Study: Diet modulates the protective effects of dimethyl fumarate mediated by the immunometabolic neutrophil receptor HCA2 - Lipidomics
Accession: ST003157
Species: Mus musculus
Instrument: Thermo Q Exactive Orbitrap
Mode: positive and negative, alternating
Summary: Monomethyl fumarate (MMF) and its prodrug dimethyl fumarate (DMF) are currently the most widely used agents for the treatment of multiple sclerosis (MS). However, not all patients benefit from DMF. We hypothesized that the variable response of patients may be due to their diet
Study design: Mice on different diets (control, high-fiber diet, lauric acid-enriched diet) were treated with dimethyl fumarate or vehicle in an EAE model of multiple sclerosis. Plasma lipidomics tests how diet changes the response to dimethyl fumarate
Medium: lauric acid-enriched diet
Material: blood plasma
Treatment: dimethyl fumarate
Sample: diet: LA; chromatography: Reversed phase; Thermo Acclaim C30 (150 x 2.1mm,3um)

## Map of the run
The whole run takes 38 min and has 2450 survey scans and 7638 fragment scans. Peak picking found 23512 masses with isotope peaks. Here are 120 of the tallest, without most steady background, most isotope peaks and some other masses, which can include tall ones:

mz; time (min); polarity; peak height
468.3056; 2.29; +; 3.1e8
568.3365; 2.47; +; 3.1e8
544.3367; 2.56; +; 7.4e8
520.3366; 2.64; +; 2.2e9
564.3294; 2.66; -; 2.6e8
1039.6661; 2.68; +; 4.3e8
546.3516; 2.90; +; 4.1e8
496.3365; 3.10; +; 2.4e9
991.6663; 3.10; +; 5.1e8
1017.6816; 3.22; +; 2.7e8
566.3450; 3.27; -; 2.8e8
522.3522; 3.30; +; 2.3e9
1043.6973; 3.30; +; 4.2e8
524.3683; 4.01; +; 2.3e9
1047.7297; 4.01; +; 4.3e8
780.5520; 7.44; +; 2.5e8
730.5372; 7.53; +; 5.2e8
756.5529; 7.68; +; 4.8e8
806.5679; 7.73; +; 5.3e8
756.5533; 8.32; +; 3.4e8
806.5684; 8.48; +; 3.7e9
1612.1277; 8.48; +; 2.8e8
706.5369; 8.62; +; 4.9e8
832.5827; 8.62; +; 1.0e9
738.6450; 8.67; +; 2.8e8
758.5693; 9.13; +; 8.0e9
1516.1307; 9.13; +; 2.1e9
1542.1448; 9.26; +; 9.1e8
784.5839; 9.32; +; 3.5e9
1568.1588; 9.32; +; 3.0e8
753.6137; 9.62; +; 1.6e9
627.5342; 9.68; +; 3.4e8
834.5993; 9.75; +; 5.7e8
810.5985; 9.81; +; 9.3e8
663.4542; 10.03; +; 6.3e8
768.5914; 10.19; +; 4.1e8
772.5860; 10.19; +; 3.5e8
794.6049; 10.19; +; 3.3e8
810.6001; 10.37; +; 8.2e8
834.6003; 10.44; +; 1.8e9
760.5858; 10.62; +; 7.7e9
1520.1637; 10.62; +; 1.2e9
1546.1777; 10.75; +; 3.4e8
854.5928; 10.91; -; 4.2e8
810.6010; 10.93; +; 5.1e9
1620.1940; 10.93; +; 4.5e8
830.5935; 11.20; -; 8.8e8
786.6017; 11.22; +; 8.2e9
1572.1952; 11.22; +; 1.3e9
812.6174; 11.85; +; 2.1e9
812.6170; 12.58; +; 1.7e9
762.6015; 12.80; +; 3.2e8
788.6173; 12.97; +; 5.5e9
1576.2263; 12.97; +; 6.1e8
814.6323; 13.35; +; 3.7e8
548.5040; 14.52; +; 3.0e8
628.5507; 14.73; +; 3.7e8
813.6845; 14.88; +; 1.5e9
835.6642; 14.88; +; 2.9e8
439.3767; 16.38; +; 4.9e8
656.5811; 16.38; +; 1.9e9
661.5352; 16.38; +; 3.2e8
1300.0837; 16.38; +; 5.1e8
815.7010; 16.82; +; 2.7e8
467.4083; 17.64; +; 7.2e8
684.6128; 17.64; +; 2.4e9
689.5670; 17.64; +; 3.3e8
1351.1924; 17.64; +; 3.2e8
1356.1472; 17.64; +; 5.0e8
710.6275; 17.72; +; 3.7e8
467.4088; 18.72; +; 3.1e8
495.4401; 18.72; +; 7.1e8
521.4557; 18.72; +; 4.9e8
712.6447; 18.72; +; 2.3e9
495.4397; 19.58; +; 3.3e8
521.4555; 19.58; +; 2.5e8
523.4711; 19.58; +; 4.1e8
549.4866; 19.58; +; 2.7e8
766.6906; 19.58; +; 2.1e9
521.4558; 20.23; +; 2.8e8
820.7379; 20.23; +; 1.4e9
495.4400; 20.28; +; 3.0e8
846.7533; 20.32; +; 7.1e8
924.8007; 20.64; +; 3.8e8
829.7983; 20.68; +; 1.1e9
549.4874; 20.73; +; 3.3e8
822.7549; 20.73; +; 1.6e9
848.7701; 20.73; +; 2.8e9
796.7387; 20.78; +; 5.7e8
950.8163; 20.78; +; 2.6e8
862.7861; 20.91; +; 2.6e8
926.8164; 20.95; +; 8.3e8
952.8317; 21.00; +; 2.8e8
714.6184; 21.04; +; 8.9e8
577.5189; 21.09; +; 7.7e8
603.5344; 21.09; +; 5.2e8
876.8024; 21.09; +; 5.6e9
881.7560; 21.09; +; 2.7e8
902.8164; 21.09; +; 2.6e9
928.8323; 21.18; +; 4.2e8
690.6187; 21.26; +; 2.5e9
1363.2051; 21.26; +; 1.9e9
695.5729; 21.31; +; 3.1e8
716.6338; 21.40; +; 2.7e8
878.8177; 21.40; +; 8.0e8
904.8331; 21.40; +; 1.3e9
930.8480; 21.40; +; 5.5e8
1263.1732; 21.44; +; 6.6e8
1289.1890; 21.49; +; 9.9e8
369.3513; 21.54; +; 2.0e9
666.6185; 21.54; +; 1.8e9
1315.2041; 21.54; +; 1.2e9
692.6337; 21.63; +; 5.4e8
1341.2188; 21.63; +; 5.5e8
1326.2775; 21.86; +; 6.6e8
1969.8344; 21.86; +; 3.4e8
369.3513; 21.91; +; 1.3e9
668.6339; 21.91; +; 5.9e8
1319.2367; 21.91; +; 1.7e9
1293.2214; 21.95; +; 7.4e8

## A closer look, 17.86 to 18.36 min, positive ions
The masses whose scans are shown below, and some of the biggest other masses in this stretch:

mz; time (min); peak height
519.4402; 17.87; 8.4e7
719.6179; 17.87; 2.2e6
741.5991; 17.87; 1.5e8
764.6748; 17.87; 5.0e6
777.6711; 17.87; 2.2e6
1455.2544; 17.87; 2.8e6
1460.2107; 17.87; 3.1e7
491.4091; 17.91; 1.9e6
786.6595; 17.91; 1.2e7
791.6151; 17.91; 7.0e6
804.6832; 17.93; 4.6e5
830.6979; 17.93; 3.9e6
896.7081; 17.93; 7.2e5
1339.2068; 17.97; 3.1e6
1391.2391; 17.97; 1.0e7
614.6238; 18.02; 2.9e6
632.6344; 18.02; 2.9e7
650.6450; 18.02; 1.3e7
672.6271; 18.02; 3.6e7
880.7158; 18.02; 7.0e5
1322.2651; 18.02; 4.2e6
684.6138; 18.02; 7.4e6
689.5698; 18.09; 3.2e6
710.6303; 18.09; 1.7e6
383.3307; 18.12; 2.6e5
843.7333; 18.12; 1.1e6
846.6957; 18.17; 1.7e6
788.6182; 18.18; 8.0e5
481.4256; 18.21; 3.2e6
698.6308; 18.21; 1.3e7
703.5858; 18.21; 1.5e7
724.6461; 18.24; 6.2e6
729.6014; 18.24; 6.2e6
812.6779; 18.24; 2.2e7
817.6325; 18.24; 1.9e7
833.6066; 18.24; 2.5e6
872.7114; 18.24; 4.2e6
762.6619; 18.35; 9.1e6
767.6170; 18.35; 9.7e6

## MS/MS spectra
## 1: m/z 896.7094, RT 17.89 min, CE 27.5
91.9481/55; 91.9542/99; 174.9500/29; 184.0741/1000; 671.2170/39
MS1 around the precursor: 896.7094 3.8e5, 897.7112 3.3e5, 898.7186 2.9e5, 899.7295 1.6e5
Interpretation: PC 44:3, C52H98NO8P, [M+H]+; phosphatidylcholine by its class-specific fragments.
Peak assignments: 184.0741 = C5H15NO4P+

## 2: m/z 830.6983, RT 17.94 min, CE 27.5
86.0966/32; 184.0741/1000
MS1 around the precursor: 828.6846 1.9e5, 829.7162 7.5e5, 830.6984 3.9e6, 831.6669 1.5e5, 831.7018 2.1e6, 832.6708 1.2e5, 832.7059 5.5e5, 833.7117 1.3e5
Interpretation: Level 3: PC O-40:1 | C48H96NO7P | [M+H]+.
Peak assignments: 184.0741 = C5H15NO4P+

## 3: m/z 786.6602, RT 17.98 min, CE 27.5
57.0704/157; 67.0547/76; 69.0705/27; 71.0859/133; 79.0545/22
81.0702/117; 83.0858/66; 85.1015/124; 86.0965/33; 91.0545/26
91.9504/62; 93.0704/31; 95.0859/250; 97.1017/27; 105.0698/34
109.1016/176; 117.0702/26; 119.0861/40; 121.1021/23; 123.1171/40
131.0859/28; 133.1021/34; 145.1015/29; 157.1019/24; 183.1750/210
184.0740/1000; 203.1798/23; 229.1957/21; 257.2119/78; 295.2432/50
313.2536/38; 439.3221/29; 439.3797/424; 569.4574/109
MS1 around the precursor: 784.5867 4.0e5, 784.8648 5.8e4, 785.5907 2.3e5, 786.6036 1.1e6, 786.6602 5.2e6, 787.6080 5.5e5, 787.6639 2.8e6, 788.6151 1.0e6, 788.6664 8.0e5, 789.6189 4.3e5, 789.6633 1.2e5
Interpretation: Lipid: TG 46:5 (C49H84O6, [M+NH4]+).
Peak assignments: 569.4574 = C37H61O4+; 439.3797 = C27H51O4+; 295.2432 = C22H31+; 257.2119 = C15H29O3+; 183.1750 = C12H23O+; 119.0861 = C9H11+; 109.1016 = C8H13+; 95.0859 = C7H11+; 85.1015 = C6H13+; 83.0858 = C6H11+; 81.0702 = C6H9+; 71.0859 = C5H11+; 67.0547 = C5H7+; 57.0704 = C4H9+

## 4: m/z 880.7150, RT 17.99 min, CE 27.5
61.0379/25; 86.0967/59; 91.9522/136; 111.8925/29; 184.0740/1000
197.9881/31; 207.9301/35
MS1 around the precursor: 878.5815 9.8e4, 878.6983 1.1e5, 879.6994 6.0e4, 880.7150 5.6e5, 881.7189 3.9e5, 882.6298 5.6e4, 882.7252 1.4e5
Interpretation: Level 3: PC O-44:4 | C52H98NO7P | [M+H]+.
Peak assignments: 184.0740 = C5H15NO4P+; 86.0967 = C5H12N+

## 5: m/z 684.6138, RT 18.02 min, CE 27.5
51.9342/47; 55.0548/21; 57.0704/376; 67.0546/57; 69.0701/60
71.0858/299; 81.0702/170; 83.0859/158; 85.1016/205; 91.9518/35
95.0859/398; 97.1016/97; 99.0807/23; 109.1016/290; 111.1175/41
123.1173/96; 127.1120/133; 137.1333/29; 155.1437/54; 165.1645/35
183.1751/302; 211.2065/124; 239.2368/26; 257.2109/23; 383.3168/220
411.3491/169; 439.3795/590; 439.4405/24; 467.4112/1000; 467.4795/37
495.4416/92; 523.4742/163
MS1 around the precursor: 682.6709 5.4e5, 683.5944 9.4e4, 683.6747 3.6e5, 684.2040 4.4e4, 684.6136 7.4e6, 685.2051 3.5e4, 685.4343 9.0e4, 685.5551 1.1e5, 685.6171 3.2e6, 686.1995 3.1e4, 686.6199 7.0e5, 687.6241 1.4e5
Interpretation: Lipid: TG 38:0 (C41H78O6, [M+NH4]+).
Peak assignments: 523.4742 = C33H63O4+; 495.4416 = C31H59O4+; 467.4112 = C29H55O4+; 439.3795 = C27H51O4+; 411.3491 = C25H47O4+; 383.3168 = C23H43O4+; 211.2065 = C14H27O+; 183.1751 = C12H23O+; 155.1437 = C10H19O+; 127.1120 = C8H15O+; 123.1173 = C9H15+; 111.1175 = C8H15+; 109.1016 = C8H13+; 97.1016 = C7H13+; 95.0859 = C7H11+; 85.1016 = C6H13+; 83.0859 = C6H11+; 81.0702 = C6H9+; 71.0858 = C5H11+; 69.0701 = C5H9+; 67.0546 = C5H7+; 57.0704 = C4H9+

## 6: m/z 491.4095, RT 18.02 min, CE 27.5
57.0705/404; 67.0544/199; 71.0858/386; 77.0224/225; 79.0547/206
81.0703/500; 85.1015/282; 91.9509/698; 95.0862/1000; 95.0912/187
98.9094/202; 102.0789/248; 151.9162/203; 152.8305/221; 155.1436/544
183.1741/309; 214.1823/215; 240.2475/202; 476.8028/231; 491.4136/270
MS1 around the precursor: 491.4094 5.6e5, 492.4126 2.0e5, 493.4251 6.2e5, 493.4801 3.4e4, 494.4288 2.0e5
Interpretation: Ion formula C31H55O4+; adduct and structure open.
Peak assignments: 491.4136 = C31H55O4+ (precursor); 183.1741 = C12H23O+; 155.1436 = C10H19O+; 95.0862 = C7H11+; 85.1015 = C6H13+; 81.0703 = C6H9+; 79.0547 = C6H7+; 77.0224 = C2H5O3+; 71.0858 = C5H11+; 67.0544 = C5H7+; 57.0705 = C4H9+

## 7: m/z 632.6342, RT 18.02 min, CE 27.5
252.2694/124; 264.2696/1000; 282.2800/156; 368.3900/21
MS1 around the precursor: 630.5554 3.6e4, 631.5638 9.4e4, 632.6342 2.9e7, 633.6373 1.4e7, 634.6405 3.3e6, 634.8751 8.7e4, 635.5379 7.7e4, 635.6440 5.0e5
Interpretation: Lipid: Cer 18:1;O2/24:0 (C42H83NO3, [M+H-H2O]+).
Peak assignments: 282.2800 = C18H36NO+; 264.2696 = C18H34N+; 252.2694 = C17H34N+

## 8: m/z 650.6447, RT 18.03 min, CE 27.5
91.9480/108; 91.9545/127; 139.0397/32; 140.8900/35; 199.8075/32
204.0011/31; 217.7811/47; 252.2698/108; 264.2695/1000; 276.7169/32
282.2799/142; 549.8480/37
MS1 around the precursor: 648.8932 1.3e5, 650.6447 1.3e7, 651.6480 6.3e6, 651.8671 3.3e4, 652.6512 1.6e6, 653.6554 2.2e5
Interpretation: Lipid: Cer 18:1;O2/24:0 (C42H83NO3, [M+H]+).
Peak assignments: 282.2799 = C18H36NO+; 264.2695 = C18H34N+; 252.2698 = C17H34N+

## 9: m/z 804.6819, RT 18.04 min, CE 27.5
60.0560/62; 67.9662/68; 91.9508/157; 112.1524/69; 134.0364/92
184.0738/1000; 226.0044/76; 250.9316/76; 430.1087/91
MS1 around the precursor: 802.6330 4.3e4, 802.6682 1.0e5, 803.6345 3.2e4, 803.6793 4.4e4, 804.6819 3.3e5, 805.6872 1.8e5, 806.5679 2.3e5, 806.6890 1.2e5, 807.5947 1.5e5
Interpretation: Lipid: PC O-38:0 (C46H94NO7P, [M+H]+).
Peak assignments: 184.0738 = C5H15NO4P+

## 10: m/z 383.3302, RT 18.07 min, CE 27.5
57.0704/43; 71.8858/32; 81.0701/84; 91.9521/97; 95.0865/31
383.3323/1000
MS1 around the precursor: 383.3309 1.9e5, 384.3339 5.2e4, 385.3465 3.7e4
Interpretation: Ion formula probably C27H43O+. The call may need more than this one scan.
Peak assignments: 383.3323 = C27H43O+ (precursor); 95.0865 = C7H11+; 81.0701 = C6H9+; 57.0704 = C4H9+
Possible structures for C27H42O [M+H]+ (probability): 3,5-cholestadien-7-one, CC(C)CCCC(C)C1CCC2C3C(=O)C=C4C=CCCC4(C)C3CCC12C, p=0.10; CC(C)CCCC(C)C1CCC2C3C=CC4=CC(O)C=CC4(C)C3CCC12C, p=0.09; something else, p=0.81

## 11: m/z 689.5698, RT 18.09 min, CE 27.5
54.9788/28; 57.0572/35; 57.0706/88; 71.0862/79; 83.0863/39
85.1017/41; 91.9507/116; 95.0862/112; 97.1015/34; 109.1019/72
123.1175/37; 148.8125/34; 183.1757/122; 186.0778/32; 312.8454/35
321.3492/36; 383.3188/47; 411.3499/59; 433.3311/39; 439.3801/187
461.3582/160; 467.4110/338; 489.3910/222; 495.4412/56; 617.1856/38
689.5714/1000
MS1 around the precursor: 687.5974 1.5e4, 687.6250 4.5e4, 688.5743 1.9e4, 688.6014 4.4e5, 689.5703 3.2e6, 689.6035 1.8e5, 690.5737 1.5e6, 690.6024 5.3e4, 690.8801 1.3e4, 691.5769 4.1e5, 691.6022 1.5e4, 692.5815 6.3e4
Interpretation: Ion formula probably C41H78NaO6+.
Peak assignments: 689.5714 = C41H78NaO6+ (precursor); 489.3910 = C29H54NaO4+; 461.3582 = C27H50NaO4+; 433.3311 = C25H46NaO4+; 411.3499 = C25H47O4+; 383.3188 = C23H43O4+; 183.1757 = C12H23O+; 123.1175 = C9H15+; 109.1019 = C8H13+; 97.1015 = C7H13+; 95.0862 = C7H11+; 85.1017 = C6H13+; 83.0863 = C6H11+; 71.0862 = C5H11+; 57.0706 = C4H9+; 54.9788 = NaO2+

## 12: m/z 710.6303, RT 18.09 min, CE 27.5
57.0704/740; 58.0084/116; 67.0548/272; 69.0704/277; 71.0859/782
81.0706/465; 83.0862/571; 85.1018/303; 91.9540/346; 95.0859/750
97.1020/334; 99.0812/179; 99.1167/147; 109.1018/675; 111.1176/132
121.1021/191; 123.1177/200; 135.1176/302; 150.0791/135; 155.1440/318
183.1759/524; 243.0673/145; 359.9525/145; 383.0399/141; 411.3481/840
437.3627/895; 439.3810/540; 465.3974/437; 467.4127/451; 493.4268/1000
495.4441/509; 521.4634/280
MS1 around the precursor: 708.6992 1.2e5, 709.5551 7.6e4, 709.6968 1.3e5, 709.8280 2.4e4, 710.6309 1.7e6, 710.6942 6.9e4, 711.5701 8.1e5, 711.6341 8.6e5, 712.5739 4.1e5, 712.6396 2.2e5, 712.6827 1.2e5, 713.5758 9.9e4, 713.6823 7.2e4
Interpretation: Level 3: TG 40:1 | C43H80O6 | [M+NH4]+.
Peak assignments: 495.4441 = C31H59O4+; 493.4268 = C31H57O4+; 467.4127 = C29H55O4+; 465.3974 = C29H53O4+; 439.3810 = C27H51O4+; 437.3627 = C27H49O4+; 411.3481 = C25H47O4+; 183.1759 = C12H23O+; 155.1440 = C10H19O+; 135.1176 = C10H15+; 123.1177 = C9H15+; 121.1021 = C9H13+; 111.1176 = C8H15+; 109.1018 = C8H13+; 99.1167 = C7H15+; 99.0812 = C6H11O+; 97.1020 = C7H13+; 95.0859 = C7H11+; 85.1018 = C6H13+; 83.0862 = C6H11+; 81.0706 = C6H9+; 71.0859 = C5H11+; 69.0704 = C5H9+; 67.0548 = C5H7+; 57.0704 = C4H9+

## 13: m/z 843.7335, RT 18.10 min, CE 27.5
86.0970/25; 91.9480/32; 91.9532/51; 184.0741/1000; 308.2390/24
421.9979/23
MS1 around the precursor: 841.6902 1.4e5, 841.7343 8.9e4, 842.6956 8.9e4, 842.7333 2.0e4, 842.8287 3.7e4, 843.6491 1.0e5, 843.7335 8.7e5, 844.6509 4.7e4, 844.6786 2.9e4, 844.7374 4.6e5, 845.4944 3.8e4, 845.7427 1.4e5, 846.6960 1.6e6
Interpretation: Level 3: SM 44:1;O2 | C49H99N2O6P | [M+H]+.
Peak assignments: 184.0741 = C5H15NO4P+

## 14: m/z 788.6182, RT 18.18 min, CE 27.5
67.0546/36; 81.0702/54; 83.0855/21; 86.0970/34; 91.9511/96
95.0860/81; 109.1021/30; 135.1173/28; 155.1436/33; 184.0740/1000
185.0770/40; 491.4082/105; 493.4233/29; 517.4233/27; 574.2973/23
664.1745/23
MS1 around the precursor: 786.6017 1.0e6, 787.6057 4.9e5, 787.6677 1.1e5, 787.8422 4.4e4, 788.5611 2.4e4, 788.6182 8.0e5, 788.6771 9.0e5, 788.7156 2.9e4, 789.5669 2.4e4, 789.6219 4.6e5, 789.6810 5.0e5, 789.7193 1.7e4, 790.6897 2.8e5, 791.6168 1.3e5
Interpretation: Lipid PC 36:1 (C44H86NO8P, [M+H]+); chains and positions are not fixed.
Peak assignments: 491.4082 = C31H55O4+; 184.0740 = C5H15NO4P+; 95.0860 = C7H11+; 81.0702 = C6H9+

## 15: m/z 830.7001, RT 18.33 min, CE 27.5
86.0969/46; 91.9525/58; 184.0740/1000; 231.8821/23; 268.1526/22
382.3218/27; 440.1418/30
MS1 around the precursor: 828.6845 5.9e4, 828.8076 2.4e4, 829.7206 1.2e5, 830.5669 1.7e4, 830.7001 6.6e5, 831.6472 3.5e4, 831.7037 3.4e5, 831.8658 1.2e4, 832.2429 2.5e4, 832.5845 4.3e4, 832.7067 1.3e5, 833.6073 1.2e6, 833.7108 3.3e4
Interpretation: ether phosphatidylcholine; PC O-40:1; C48H96NO7P; [M+H]+.
Peak assignments: 184.0740 = C5H15NO4P+; 86.0969 = C5H12N+

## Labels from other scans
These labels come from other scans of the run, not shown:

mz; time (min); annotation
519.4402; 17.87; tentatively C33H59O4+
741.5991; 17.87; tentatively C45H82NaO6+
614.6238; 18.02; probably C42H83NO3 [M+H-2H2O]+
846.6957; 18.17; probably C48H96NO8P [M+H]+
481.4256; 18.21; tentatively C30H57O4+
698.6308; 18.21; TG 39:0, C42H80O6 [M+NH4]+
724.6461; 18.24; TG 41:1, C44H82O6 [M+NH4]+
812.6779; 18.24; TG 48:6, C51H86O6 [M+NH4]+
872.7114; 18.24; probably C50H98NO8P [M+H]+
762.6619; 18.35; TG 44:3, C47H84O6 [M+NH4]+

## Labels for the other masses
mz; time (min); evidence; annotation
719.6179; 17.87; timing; probably [M+H]+ of the molecule that gives 741.5991 (tentatively C45H82O6)
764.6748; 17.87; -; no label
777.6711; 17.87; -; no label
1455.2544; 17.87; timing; probably [2M+NH4]+ of the molecule that gives 741.5991 (tentatively C45H82O6)
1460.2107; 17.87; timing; probably [2M+Na]+ of the molecule that gives 741.5991 (tentatively C45H82O6)
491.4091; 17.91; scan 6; C31H55O4+
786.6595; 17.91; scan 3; TG 46:5, C49H84O6 [M+NH4]+
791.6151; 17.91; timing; probably [M+Na]+ of the molecule that gives 786.6595 (TG 46:5)
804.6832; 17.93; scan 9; PC O-38:0, C46H94NO7P [M+H]+
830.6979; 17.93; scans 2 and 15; PC O-40:1, C48H96NO7P [M+H]+
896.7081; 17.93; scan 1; PC 44:3, C52H98NO8P [M+H]+
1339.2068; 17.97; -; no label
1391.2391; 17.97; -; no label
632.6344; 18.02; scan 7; Cer 18:1;O2/24:0, C42H83NO3 [M+H-H2O]+
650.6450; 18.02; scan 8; Cer 18:1;O2/24:0, C42H83NO3 [M+H]+
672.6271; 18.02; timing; probably [M+Na]+ of the molecule that gives 650.6450 (Cer 18:1;O2/24:0)
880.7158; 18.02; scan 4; PC O-44:4, C52H98NO7P [M+H]+
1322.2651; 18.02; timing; probably [2M+Na]+ of the molecule that gives 650.6450 (Cer 18:1;O2/24:0)
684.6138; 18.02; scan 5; TG 38:0, C41H78O6 [M+NH4]+
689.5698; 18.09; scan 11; tentatively C41H78NaO6+
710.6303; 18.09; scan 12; TG 40:1, C43H80O6 [M+NH4]+
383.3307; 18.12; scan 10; tentatively C27H43O+
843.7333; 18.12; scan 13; SM 44:1;O2, C49H99N2O6P [M+H]+
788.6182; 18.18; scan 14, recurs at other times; PC 36:1, C44H86NO8P [M+H]+ (perhaps background, or a peak's tail)
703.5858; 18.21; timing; probably [M+Na]+ of the molecule that gives 698.6308 (TG 39:0)
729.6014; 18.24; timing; probably [M+Na]+ of the molecule that gives 724.6461 (TG 41:1)
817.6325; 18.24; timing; probably [M+Na]+ of the molecule that gives 812.6779 (TG 48:6)
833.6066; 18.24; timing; probably [M+K]+ of the molecule that gives 812.6779 (TG 48:6)
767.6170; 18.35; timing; probably [M+Na]+ of the molecule that gives 762.6619 (TG 44:3)

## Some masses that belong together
- At 17.87 min, 4 masses probably come from one molecule, C45H82O6: 741.5991 [M+Na]+, 719.6179 [M+H]+, 1460.2107 [2M+Na]+ and 1455.2544 [2M+NH4]+.
- At 17.91 min, 2 masses probably come from one molecule, TG 46:5 (C49H84O6): 786.6595 [M+NH4]+ and 791.6151 [M+Na]+.
- At 18.02 min, 3 masses probably come from one molecule, Cer 18:1;O2/24:0 (C42H83NO3): 650.6450 [M+H]+, 672.6271 [M+Na]+ and 1322.2651 [2M+Na]+.
- At 18.21 min, 2 masses probably come from one molecule, TG 39:0 (C42H80O6): 698.6308 [M+NH4]+ and 703.5858 [M+Na]+.
- At 18.24 min, 3 masses probably come from one molecule, TG 48:6 (C51H86O6): 812.6779 [M+NH4]+, 817.6325 [M+Na]+ and 833.6066 [M+K]+.
- At 18.24 min, 2 masses probably come from one molecule, TG 41:1 (C44H82O6): 724.6461 [M+NH4]+ and 729.6014 [M+Na]+.
- At 18.35 min, 2 masses probably come from one molecule, TG 44:3 (C47H84O6): 762.6619 [M+NH4]+ and 767.6170 [M+Na]+.